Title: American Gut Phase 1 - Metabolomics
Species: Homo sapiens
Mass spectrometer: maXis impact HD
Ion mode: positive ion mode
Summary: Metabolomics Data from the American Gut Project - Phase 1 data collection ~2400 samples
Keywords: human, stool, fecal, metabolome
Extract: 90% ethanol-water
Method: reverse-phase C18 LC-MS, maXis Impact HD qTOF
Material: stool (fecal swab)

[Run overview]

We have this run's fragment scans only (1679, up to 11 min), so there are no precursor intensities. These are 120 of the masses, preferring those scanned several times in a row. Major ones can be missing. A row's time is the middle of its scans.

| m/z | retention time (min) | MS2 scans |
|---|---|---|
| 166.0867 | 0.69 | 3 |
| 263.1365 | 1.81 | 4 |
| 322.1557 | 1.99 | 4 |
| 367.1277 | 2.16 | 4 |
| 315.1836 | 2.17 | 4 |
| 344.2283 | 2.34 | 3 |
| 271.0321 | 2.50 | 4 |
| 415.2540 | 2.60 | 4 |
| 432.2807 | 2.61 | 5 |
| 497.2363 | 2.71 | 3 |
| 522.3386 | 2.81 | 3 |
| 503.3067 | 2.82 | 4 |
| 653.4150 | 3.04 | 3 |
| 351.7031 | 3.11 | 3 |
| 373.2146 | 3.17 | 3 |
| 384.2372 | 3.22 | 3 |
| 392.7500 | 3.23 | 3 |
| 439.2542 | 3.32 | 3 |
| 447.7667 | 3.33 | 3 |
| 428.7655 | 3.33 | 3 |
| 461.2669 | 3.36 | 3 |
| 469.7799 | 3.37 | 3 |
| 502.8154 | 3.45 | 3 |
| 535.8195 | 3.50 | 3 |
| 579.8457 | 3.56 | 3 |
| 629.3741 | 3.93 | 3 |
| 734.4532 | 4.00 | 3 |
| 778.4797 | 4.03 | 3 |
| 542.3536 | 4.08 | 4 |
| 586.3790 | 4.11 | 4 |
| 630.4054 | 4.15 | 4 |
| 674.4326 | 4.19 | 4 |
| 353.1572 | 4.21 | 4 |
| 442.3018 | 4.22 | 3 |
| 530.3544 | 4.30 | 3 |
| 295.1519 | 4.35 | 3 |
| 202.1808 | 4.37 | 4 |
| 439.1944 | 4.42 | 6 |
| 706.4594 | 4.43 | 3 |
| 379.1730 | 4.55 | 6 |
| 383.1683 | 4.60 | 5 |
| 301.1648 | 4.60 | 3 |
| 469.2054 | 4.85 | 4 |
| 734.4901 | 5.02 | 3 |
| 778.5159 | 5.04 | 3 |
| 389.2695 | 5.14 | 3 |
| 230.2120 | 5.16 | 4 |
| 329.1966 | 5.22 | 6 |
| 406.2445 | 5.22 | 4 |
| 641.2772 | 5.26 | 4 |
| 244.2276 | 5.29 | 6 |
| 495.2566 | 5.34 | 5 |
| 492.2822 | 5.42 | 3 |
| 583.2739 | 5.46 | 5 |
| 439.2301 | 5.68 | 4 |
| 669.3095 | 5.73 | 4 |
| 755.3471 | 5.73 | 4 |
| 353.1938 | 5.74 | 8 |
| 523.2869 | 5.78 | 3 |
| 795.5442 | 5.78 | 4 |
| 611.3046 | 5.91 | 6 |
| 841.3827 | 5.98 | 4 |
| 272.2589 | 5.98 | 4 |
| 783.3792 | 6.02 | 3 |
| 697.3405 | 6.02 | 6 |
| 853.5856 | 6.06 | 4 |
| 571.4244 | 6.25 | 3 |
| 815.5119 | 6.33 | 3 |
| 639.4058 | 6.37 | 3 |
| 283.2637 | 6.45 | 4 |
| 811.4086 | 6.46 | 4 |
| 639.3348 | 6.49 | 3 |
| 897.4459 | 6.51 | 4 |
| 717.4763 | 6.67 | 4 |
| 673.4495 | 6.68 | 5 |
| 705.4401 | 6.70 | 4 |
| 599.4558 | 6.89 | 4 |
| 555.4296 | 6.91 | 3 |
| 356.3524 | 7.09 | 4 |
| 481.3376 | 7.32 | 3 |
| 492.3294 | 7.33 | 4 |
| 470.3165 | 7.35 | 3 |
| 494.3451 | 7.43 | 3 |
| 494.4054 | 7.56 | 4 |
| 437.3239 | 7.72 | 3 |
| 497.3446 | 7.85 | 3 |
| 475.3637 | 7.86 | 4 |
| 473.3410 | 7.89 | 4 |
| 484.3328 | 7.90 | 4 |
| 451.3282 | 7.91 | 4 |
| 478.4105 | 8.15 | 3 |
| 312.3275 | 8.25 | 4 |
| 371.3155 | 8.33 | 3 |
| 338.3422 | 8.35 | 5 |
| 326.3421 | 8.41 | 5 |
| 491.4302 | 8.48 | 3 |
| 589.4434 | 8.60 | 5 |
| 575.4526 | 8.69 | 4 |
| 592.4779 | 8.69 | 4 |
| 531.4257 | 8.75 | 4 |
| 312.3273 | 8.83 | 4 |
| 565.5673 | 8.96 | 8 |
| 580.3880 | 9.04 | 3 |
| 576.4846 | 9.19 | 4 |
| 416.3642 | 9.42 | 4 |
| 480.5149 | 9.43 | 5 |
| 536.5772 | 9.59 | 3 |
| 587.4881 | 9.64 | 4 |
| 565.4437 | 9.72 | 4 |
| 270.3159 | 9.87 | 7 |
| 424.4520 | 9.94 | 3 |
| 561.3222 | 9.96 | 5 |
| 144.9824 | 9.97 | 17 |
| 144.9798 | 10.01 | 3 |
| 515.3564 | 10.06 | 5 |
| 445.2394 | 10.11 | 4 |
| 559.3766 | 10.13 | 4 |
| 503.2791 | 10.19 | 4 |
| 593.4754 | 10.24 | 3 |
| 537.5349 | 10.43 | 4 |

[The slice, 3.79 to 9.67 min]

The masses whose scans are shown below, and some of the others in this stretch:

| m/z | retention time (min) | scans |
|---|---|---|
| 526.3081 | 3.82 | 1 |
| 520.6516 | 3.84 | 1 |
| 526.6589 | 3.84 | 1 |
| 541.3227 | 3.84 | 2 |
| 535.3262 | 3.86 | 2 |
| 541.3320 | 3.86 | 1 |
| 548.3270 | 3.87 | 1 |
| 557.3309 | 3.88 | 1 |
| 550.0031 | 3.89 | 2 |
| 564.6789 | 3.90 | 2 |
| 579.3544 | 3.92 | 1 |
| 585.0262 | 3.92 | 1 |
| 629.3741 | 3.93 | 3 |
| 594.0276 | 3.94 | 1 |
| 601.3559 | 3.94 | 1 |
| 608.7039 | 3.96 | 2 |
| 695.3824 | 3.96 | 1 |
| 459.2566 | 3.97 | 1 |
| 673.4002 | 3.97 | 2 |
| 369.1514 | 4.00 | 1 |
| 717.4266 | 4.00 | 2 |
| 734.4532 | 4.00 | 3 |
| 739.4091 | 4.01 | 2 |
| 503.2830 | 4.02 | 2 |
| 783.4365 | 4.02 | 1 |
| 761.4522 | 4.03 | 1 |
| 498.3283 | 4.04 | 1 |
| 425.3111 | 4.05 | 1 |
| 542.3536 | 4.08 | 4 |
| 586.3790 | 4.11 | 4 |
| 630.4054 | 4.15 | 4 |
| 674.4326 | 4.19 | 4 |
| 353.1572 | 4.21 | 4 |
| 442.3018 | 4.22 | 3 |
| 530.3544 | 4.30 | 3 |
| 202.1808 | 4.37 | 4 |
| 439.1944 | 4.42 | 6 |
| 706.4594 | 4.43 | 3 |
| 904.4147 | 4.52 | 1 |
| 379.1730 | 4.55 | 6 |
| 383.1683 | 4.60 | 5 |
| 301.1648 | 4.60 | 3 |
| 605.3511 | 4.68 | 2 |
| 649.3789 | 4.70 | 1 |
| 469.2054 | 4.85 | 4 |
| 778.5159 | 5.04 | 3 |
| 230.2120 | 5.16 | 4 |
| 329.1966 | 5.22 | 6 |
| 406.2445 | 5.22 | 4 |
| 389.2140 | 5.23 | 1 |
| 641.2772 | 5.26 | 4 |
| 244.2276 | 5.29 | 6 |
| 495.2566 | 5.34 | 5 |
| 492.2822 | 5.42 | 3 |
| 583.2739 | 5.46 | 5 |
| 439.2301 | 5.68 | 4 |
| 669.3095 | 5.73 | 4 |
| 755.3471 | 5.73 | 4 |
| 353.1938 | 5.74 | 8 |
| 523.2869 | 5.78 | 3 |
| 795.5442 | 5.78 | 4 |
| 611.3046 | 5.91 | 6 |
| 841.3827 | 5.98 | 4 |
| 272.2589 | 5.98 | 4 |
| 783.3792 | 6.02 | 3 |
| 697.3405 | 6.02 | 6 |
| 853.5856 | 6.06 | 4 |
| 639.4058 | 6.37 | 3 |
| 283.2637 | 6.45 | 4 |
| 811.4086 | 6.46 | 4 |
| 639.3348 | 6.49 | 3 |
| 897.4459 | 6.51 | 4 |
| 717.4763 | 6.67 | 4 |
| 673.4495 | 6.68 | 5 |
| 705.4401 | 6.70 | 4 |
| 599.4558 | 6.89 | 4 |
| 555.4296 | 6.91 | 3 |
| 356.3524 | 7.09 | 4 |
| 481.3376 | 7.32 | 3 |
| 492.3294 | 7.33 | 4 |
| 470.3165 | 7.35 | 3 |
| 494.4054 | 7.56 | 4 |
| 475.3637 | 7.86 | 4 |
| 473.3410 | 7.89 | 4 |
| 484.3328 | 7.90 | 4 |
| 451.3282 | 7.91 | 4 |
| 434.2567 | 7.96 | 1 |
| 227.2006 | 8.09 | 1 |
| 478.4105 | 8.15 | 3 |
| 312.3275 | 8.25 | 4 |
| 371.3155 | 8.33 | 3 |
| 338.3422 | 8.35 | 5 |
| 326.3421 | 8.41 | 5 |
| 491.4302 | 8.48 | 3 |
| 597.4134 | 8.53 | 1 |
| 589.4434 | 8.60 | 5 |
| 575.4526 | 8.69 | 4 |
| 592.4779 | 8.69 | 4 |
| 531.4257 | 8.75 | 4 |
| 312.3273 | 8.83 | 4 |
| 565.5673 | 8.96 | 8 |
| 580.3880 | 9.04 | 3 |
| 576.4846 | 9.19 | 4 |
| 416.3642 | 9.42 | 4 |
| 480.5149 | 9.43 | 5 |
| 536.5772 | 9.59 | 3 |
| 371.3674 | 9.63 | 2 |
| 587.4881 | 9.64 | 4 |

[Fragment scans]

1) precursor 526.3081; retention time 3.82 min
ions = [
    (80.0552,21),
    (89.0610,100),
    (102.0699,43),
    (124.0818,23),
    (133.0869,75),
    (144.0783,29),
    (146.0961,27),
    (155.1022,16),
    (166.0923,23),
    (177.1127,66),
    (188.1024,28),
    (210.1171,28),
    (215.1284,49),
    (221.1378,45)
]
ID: Fragments with one fitting formula: 146.0961 C10H12N+.

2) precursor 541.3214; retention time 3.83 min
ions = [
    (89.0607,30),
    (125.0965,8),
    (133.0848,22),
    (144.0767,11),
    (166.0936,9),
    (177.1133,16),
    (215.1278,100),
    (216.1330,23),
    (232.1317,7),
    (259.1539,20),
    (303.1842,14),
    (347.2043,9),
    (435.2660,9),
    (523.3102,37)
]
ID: Likely formula C25H48O12 ([M+H]+, ion C25H49O12+). This scan alone may not settle the call. (p = 0.90).
Ranked candidates for C25H48O12 [M+H]+:
O=C(O)CCCCCCCC(=O)OCCOCCOCCOCCOCCOCCOCCOCCO (in silico) (15%)
something else (85%)
Annotated peaks:
125.0965 = C8H13O+
215.1278 = C11H19O4+
259.1539 = C13H23O5+
347.2043 = C17H31O7+ loss of C8H18O5
523.3102 = C25H47O11+ loss of H2O

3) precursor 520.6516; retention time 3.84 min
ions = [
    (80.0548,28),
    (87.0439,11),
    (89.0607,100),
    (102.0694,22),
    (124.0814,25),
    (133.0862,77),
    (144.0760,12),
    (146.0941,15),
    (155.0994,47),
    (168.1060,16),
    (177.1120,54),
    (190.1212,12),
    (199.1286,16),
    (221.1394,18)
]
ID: Fragments with one fitting formula: 144.0760 C5H10N3O2+, 87.0439 C4H7O2+.

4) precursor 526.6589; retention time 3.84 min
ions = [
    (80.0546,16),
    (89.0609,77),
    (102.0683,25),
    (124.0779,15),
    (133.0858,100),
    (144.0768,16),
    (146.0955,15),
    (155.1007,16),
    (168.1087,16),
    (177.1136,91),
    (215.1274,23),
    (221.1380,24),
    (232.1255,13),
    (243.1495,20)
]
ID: Fragments with one fitting formula: 146.0955 C10H12N+.

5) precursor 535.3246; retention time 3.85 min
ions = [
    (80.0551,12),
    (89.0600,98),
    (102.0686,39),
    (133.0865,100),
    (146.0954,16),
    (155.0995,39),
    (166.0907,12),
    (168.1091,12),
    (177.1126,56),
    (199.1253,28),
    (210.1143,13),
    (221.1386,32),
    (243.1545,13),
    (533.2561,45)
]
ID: Fragments with one fitting formula: 146.0954 C10H12N+, 89.0600 C4H9O2+.

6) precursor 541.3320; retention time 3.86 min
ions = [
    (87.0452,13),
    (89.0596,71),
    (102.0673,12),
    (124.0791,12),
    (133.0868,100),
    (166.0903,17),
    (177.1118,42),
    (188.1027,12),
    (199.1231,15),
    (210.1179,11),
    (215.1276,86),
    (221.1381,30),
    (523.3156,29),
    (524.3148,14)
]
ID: Fragments with one fitting formula: 89.0596 C4H9O2+.

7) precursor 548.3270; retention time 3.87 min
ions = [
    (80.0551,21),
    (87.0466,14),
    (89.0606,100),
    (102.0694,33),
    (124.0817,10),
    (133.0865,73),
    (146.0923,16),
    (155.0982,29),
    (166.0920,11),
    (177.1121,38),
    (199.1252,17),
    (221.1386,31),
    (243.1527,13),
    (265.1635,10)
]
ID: Tentative composition C23H50NO13+. This spectrum alone may not be enough to confirm it.

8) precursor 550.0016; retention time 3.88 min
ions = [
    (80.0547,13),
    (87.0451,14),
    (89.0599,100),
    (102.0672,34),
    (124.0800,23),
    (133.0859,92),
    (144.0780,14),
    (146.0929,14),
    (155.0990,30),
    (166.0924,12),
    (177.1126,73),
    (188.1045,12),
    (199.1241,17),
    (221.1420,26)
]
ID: Fragments with one fitting formula: 89.0599 C4H9O2+.

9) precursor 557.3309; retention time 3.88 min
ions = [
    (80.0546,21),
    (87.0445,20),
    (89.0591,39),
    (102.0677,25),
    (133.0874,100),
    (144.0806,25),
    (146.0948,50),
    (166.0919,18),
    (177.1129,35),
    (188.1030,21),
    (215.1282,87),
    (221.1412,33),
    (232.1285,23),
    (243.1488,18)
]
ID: Fragments with one fitting formula: 144.0806 C10H10N+, 89.0591 C4H9O2+, 87.0445 C4H7O2+.

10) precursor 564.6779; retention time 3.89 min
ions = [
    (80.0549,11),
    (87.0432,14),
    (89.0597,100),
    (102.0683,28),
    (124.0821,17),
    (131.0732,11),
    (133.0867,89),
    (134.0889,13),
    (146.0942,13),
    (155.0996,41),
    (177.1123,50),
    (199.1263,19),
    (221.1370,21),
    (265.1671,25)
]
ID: Fragments with one fitting formula: 89.0597 C4H9O2+, 87.0432 C4H7O2+.

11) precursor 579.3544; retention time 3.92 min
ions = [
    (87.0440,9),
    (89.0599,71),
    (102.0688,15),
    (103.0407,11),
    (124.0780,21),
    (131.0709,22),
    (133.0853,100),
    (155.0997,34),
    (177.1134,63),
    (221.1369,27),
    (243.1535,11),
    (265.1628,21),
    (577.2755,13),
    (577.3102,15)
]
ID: Tentative composition C32H51O9+. This scan alone may not settle the call. (p = 0.87).
Annotated peaks:
87.0440 = C4H7O2+
131.0709 = C6H11O3+
265.1628 = C12H25O6+

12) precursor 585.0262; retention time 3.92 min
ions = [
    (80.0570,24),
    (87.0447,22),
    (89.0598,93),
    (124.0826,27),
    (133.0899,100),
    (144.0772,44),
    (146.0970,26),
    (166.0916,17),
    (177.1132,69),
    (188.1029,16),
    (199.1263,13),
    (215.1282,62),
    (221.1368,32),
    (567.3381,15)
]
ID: Fragments with one fitting formula: 146.0970 C10H12N+, 89.0598 C4H9O2+, 87.0447 C4H7O2+.

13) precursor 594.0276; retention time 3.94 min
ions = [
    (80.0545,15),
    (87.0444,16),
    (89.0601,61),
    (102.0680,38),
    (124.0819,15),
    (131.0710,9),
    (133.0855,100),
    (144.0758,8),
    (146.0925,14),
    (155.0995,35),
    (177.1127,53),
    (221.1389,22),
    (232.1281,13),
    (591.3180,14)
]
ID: Fragments with one fitting formula: 144.0758 C5H10N3O2+, 131.0710 C6H11O3+, 89.0601 C4H9O2+, 87.0444 C4H7O2+.

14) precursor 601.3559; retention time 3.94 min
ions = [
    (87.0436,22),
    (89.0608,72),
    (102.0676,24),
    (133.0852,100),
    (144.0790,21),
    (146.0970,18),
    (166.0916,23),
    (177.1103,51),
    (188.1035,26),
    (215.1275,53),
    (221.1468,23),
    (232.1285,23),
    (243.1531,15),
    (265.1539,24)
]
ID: Tentative composition C38H49O6+. This scan alone may not settle the call.

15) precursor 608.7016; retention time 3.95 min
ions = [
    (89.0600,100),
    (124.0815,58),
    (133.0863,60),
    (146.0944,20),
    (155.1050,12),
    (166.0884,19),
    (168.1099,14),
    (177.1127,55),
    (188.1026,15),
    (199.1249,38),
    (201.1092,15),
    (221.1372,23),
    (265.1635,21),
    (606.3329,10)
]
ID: Fragments with one fitting formula: 89.0600 C4H9O2+.

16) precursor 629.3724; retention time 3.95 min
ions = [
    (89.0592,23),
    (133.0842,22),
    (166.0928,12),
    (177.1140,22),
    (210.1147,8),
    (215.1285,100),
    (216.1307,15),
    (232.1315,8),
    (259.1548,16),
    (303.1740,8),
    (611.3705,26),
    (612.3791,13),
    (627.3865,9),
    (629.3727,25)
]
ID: Likely formula C29H56O14 ([M+H]+, ion C29H57O14+). This scan alone may not settle the call. (p = 0.75).
Ranked candidates for C29H56O14 [M+H]+:
C#CCOCCOCCOCCOCCOCCOCCOCCOCCOCCOCCOCCOCCOCCO (35%)
something else (65%)
Annotated peaks:
89.0592 = C4H9O2+
215.1285 = C11H19O4+
259.1548 = C13H23O5+
303.1740 = C22H23O+
629.3727 = precursor

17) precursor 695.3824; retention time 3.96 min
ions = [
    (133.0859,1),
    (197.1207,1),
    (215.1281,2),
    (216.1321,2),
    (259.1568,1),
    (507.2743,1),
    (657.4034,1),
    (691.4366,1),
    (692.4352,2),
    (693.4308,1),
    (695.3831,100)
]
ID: Tentative composition C31H60NaO15+. This ion alone may not settle the call.

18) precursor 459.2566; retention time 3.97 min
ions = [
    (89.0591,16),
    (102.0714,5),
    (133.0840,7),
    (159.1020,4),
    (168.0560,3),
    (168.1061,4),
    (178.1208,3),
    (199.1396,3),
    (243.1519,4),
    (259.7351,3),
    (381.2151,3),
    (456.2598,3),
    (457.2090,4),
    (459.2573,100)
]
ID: Fragments with one fitting formula: 159.1020 C8H15O3+, 89.0591 C4H9O2+.

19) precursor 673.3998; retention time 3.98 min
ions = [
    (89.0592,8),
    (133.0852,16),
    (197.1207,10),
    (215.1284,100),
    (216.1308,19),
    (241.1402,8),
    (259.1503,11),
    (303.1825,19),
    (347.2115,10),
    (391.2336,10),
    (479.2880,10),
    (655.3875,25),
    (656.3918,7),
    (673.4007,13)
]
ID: Tentative composition C31H61O15+. This scan alone may not settle the call. (p = 0.75).
Annotated peaks:
89.0592 = C4H9O2+
215.1284 = C11H19O4+
391.2336 = C19H35O8+
655.3875 = C31H59O14+ loss of H2O
673.4007 = precursor

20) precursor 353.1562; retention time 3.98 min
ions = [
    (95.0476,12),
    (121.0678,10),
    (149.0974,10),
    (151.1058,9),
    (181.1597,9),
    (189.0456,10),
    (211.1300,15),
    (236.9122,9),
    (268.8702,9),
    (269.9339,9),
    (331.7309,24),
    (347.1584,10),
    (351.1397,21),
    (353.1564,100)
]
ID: Tentative composition C16H26NaO7+. This scan alone may not settle the call.

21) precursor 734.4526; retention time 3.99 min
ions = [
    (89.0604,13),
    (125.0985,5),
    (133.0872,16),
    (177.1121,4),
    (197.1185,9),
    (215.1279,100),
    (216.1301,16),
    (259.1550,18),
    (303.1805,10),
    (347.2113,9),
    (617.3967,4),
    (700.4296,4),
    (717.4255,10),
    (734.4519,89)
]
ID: Likely formula C33H64O16 ([M+NH4]+, ion C33H68NO16+). (p = 0.83).
Annotated peaks:
89.0604 = C4H9O2+
177.1121 = C8H17O4+
215.1279 = C11H19O4+
259.1550 = C13H23O5+
303.1805 = C15H27O6+
717.4255 = C33H65O16+ loss of NH3
734.4519 = precursor

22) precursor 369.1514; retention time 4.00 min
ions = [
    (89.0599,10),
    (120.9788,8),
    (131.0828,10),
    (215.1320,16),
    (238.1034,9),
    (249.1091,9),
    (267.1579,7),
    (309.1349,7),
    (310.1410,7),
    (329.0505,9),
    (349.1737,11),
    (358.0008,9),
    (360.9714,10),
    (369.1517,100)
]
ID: Composition C16H26NaO8+; not identified further. This scan alone may not settle the call.

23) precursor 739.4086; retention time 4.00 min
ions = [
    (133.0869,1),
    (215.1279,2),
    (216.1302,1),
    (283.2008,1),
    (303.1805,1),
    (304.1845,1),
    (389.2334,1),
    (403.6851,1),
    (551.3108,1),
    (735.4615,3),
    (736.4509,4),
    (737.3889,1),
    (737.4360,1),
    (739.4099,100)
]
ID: Elutes with scan 21, and the two masses fit one molecule, C33H64O16, as [M+NH4]+ there and [M+Na]+ here. That would make the ion C33H64NaO16+.

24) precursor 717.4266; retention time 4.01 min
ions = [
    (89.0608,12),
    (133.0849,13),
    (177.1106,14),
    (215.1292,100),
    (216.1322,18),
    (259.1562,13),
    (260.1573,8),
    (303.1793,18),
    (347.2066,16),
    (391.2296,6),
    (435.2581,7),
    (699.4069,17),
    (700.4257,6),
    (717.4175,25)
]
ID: Elutes with scan 21, and the two masses fit one molecule, C33H64O16, as [M+NH4]+ there and [M+H]+ here. That would make the ion C33H65O16+.

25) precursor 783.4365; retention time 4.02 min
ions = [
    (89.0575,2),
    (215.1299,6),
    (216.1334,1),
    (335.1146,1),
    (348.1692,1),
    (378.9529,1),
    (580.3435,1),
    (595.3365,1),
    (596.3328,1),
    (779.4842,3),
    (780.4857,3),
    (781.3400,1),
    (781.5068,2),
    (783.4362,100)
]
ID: Composition C35H68NaO17+; not identified further. This ion alone may not settle the call.

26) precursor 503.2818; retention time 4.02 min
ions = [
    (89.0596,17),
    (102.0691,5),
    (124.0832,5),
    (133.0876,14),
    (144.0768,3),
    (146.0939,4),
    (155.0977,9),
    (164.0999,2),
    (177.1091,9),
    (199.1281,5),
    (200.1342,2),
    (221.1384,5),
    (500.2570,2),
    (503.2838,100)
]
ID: Tentative composition C23H44NaO10+. This ion alone may not settle the call.

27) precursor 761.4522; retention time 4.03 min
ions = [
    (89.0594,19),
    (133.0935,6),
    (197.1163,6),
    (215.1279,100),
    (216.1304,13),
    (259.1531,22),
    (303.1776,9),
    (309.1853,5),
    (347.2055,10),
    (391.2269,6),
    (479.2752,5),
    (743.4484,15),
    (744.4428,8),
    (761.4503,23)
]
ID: Likely formula C35H68O17 ([M+H]+, ion C35H69O17+). This scan alone may not settle the call. (p = 0.87).
Ranked candidates for C35H68O17 [M+H]+:
O=C(O)CCCCCCCC(=O)OCCOCCOCCOCCOCCOCCOCCOCCOCCOCCOCCOCCOCCO (in silico) (15%)
something else (85%)
Annotated peaks:
89.0594 = C4H9O2+
197.1163 = C11H17O3+
215.1279 = C11H19O4+
259.1531 = C13H23O5+
309.1853 = C21H25O2+
347.2055 = C17H31O7+
391.2269 = C26H31O3+
761.4503 = precursor

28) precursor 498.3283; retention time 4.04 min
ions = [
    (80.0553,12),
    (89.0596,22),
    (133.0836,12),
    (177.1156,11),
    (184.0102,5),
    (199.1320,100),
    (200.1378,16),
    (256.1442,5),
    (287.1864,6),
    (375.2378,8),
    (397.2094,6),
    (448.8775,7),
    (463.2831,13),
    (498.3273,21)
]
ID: Tentative composition C23H48NO10+. This scan alone may not settle the call. (p = 0.76).
Annotated peaks:
89.0596 = C4H9O2+
177.1156 = C11H15NO+•
199.1320 = C11H19O3+
498.3273 = precursor

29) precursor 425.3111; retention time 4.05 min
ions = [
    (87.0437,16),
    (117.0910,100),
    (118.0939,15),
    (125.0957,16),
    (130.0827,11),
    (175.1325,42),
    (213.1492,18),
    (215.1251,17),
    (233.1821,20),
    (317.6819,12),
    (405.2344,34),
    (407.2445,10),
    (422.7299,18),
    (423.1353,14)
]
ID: Tentatively PPG (7), CC(O)COC(C)COC(C)COC(C)COC(C)COC(C)COC(C)CO (C21H44O8, [M+H]+). (p = 0.60). Class: Organooxygen compounds.
Ranked candidates for C21H44O8 [M+H]+:
PPG (7), CC(O)COC(C)COC(C)COC(C)COC(C)COC(C)COC(C)CO (60%)
CC(O)COCC(C)OCC(C)OCC(C)OCC(C)OCC(C)OCC(C)O (9%)
something else (31%)
Annotated peaks:
87.0437 = C4H7O2+
117.0910 = C6H13O2+
125.0957 = C8H13O+
175.1325 = C9H19O3+
213.1492 = C12H21O3+

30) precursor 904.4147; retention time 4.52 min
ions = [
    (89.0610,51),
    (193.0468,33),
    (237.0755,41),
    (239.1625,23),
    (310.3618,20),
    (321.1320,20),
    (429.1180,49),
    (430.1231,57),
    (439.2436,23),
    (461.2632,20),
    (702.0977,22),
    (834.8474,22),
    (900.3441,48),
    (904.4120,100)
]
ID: Unassigned.

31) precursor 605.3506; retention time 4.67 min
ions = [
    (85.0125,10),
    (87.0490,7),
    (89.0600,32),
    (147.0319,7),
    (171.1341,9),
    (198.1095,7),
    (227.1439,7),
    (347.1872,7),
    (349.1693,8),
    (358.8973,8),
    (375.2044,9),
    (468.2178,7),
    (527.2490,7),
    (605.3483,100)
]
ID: Fragments with one fitting formula: 89.0600 C4H9O2+.

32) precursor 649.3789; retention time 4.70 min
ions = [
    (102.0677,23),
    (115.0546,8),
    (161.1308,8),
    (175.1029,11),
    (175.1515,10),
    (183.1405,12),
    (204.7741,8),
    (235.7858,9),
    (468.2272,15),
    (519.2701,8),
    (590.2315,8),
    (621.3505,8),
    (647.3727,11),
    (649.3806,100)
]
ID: Fragments with one fitting formula: 115.0546 C9H7+.

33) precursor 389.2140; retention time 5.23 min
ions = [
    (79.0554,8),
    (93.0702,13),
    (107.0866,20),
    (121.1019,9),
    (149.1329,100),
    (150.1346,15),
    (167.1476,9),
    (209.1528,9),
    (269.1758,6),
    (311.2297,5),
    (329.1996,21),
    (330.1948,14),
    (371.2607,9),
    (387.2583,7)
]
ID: Fragments with one fitting formula: 149.1329 C11H17+, 121.1019 C9H13+, 93.0702 C7H9+.

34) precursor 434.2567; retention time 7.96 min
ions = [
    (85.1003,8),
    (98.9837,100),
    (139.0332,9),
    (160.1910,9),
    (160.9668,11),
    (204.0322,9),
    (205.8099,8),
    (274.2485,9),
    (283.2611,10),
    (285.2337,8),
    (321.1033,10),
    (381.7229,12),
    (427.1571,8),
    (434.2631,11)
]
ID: Fragments with one fitting formula: 85.1003 C6H13+.

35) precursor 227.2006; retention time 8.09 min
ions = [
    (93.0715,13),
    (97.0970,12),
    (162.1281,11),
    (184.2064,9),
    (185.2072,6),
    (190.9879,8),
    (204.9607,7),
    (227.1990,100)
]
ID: Likely formula C14H26O2 ([M+H]+, ion C14H27O2+).

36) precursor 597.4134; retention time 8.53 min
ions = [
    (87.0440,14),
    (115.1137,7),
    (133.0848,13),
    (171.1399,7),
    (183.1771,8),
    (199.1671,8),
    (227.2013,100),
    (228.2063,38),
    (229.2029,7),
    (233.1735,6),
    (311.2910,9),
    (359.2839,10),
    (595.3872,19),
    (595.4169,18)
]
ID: Fragments with one fitting formula: 87.0440 C4H7O2+.

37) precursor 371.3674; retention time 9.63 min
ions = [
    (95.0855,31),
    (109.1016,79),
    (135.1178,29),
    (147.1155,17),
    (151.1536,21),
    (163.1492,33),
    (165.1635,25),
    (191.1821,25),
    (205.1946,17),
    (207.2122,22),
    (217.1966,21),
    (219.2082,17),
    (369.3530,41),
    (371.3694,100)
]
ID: Fragments with one fitting formula: 165.1635 C12H21+, 109.1016 C8H13+, 95.0855 C7H11+.

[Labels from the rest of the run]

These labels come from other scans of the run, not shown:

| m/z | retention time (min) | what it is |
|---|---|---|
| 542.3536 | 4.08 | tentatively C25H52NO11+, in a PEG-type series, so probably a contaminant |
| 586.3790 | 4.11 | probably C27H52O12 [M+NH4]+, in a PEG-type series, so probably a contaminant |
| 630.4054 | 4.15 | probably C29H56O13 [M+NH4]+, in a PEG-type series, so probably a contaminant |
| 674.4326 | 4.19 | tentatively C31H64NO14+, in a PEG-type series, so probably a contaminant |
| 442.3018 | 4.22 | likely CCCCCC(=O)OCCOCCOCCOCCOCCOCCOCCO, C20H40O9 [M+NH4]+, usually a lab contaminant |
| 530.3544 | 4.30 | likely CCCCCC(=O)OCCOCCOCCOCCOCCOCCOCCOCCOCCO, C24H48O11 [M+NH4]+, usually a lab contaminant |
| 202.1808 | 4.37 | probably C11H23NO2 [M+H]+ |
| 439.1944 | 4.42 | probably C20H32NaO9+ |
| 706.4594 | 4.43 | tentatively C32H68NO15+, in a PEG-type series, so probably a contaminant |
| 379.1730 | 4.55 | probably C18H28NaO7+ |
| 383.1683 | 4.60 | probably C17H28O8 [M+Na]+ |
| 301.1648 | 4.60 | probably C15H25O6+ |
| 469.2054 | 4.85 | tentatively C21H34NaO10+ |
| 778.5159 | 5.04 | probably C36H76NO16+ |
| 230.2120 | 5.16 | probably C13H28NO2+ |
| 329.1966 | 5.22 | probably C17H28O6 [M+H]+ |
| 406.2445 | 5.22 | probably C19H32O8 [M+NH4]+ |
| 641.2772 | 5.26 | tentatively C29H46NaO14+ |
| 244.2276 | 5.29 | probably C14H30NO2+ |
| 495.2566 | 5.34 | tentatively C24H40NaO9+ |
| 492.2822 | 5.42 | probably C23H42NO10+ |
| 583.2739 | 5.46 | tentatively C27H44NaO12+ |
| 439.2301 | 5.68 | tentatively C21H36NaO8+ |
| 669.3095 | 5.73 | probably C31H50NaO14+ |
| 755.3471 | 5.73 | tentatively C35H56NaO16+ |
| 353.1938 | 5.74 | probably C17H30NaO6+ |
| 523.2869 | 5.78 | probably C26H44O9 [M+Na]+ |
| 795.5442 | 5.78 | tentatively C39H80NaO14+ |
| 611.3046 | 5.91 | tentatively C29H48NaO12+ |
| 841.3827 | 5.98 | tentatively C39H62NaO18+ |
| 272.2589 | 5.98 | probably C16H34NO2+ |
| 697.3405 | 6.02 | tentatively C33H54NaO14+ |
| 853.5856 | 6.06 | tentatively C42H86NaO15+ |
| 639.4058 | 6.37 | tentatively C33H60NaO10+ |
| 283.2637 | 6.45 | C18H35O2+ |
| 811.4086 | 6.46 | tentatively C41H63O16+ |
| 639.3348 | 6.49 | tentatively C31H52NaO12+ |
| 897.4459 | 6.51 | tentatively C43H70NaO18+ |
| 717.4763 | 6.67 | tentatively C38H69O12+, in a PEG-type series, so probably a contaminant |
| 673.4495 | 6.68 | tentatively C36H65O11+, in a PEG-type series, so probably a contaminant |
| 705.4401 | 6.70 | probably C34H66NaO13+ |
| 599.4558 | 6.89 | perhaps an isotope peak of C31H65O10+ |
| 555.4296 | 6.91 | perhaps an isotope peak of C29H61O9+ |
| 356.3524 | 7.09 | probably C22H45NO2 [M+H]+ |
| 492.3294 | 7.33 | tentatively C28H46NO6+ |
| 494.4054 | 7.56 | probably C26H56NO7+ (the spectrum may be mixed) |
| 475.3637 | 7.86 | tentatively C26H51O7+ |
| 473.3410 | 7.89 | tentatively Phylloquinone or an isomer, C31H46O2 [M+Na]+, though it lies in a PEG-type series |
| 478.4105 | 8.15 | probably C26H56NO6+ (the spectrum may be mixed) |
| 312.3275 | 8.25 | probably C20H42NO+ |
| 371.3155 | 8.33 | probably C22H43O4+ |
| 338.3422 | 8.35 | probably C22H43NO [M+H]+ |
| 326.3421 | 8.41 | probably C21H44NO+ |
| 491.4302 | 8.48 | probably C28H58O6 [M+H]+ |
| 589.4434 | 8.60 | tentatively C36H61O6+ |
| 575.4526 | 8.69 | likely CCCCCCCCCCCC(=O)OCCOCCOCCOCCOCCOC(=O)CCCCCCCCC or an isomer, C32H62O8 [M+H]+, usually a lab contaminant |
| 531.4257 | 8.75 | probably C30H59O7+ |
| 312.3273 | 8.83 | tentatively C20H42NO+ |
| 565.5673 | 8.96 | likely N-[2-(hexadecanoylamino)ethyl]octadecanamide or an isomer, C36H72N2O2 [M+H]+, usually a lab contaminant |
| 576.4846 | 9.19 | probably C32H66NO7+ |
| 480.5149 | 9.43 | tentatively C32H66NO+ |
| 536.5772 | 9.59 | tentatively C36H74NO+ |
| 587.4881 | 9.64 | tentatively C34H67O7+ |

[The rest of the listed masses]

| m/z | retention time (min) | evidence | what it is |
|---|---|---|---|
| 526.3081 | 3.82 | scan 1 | unassigned |
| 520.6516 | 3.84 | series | probably an ethoxylated polymer, one of a series 44.026 Da apart in neutral mass |
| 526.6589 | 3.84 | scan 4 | unassigned |
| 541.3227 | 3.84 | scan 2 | probably C25H48O12 [M+H]+, in a PEG-type series, so probably a contaminant |
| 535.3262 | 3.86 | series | probably an ethoxylated polymer, one of a series 44.026 Da apart in neutral mass |
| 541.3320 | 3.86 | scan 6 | unassigned |
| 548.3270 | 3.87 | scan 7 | tentatively C23H50NO13+ |
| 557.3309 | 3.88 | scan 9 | unassigned |
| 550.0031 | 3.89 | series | probably an ethoxylated polymer, one of a series 44.026 Da apart in neutral mass |
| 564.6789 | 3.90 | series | probably an ethoxylated polymer, one of a series 44.026 Da apart in neutral mass |
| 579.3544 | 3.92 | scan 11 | tentatively C32H51O9+, in a PEG-type series, so probably a contaminant |
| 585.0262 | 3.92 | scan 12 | unassigned |
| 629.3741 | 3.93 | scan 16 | probably C29H56O14 [M+H]+, in a PEG-type series, so probably a contaminant |
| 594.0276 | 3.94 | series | probably an ethoxylated polymer, one of a series 44.026 Da apart in neutral mass |
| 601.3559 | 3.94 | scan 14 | tentatively C38H49O6+ |
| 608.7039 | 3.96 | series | probably an ethoxylated polymer, one of a series 44.026 Da apart in neutral mass |
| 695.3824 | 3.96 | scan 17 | tentatively C31H60NaO15+ |
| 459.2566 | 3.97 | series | probably an ethoxylated polymer, one of a series 44.026 Da apart in neutral mass |
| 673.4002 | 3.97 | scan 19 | tentatively C31H61O15+, in a PEG-type series, so probably a contaminant |
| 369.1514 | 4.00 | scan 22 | probably C16H26NaO8+ |
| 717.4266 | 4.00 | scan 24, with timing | probably [M+H]+ of the molecule that gives 734.4532 (C33H64O16), in a PEG-type series, so probably a contaminant |
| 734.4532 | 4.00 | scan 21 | probably C33H64O16 [M+NH4]+, in a PEG-type series, so probably a contaminant |
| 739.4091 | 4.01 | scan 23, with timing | probably [M+Na]+ of the molecule that gives 734.4532 (C33H64O16), in a PEG-type series, so probably a contaminant |
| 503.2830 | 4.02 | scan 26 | tentatively C23H44NaO10+, in a PEG-type series, so probably a contaminant |
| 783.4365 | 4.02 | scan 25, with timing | probably [M+Na]+ of the molecule that gives 761.4522 (C35H68O17), in a PEG-type series, so probably a contaminant |
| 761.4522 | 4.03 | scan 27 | probably C35H68O17 [M+H]+, in a PEG-type series, so probably a contaminant |
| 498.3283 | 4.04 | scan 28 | tentatively C23H48NO10+, in a PEG-type series, so probably a contaminant |
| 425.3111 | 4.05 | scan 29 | tentatively PPG (7), C21H44O8 [M+H]+, usually a lab contaminant |
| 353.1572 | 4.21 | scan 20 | tentatively C16H26NaO7+ |
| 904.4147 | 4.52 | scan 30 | unassigned |
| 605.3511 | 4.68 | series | probably an ethoxylated polymer, one of a series 44.026 Da apart in neutral mass |
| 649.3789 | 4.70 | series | probably an ethoxylated polymer, one of a series 44.026 Da apart in neutral mass |
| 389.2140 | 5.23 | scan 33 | unassigned |
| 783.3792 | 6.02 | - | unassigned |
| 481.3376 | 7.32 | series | probably an ethoxylated polymer, one of a series 44.026 Da apart in neutral mass |
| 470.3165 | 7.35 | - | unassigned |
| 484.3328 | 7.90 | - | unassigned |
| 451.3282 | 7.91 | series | probably an ethoxylated polymer, one of a series 44.026 Da apart in neutral mass |
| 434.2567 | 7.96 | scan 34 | unassigned |
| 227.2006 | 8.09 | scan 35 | probably C14H26O2 [M+H]+ |
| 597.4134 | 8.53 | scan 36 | unassigned |
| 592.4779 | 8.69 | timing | probably [M+NH4]+ of the molecule that gives 575.4526 (C32H62O8), usually a lab contaminant |
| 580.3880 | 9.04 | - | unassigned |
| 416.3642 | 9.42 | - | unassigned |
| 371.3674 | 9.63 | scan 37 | unassigned |

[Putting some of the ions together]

- At 4.00 min, 3 masses probably come from one molecule, C33H64O16, in a PEG-type series, so probably a contaminant: 734.4532 [M+NH4]+, 717.4266 [M+H]+ and 739.4091 [M+Na]+.
- At 4.03 min, 2 masses probably come from one molecule, C35H68O17, in a PEG-type series, so probably a contaminant: 761.4522 [M+H]+ and 783.4365 [M+Na]+.
- At 8.69 min, 2 masses probably come from one molecule, likely CCCCCCCCCCCC(=O)OCCOCCOCCOCCOCCOC(=O)CCCCCCCCC or an isomer (C32H62O8), usually a lab contaminant: 575.4526 [M+H]+ and 592.4779 [M+NH4]+.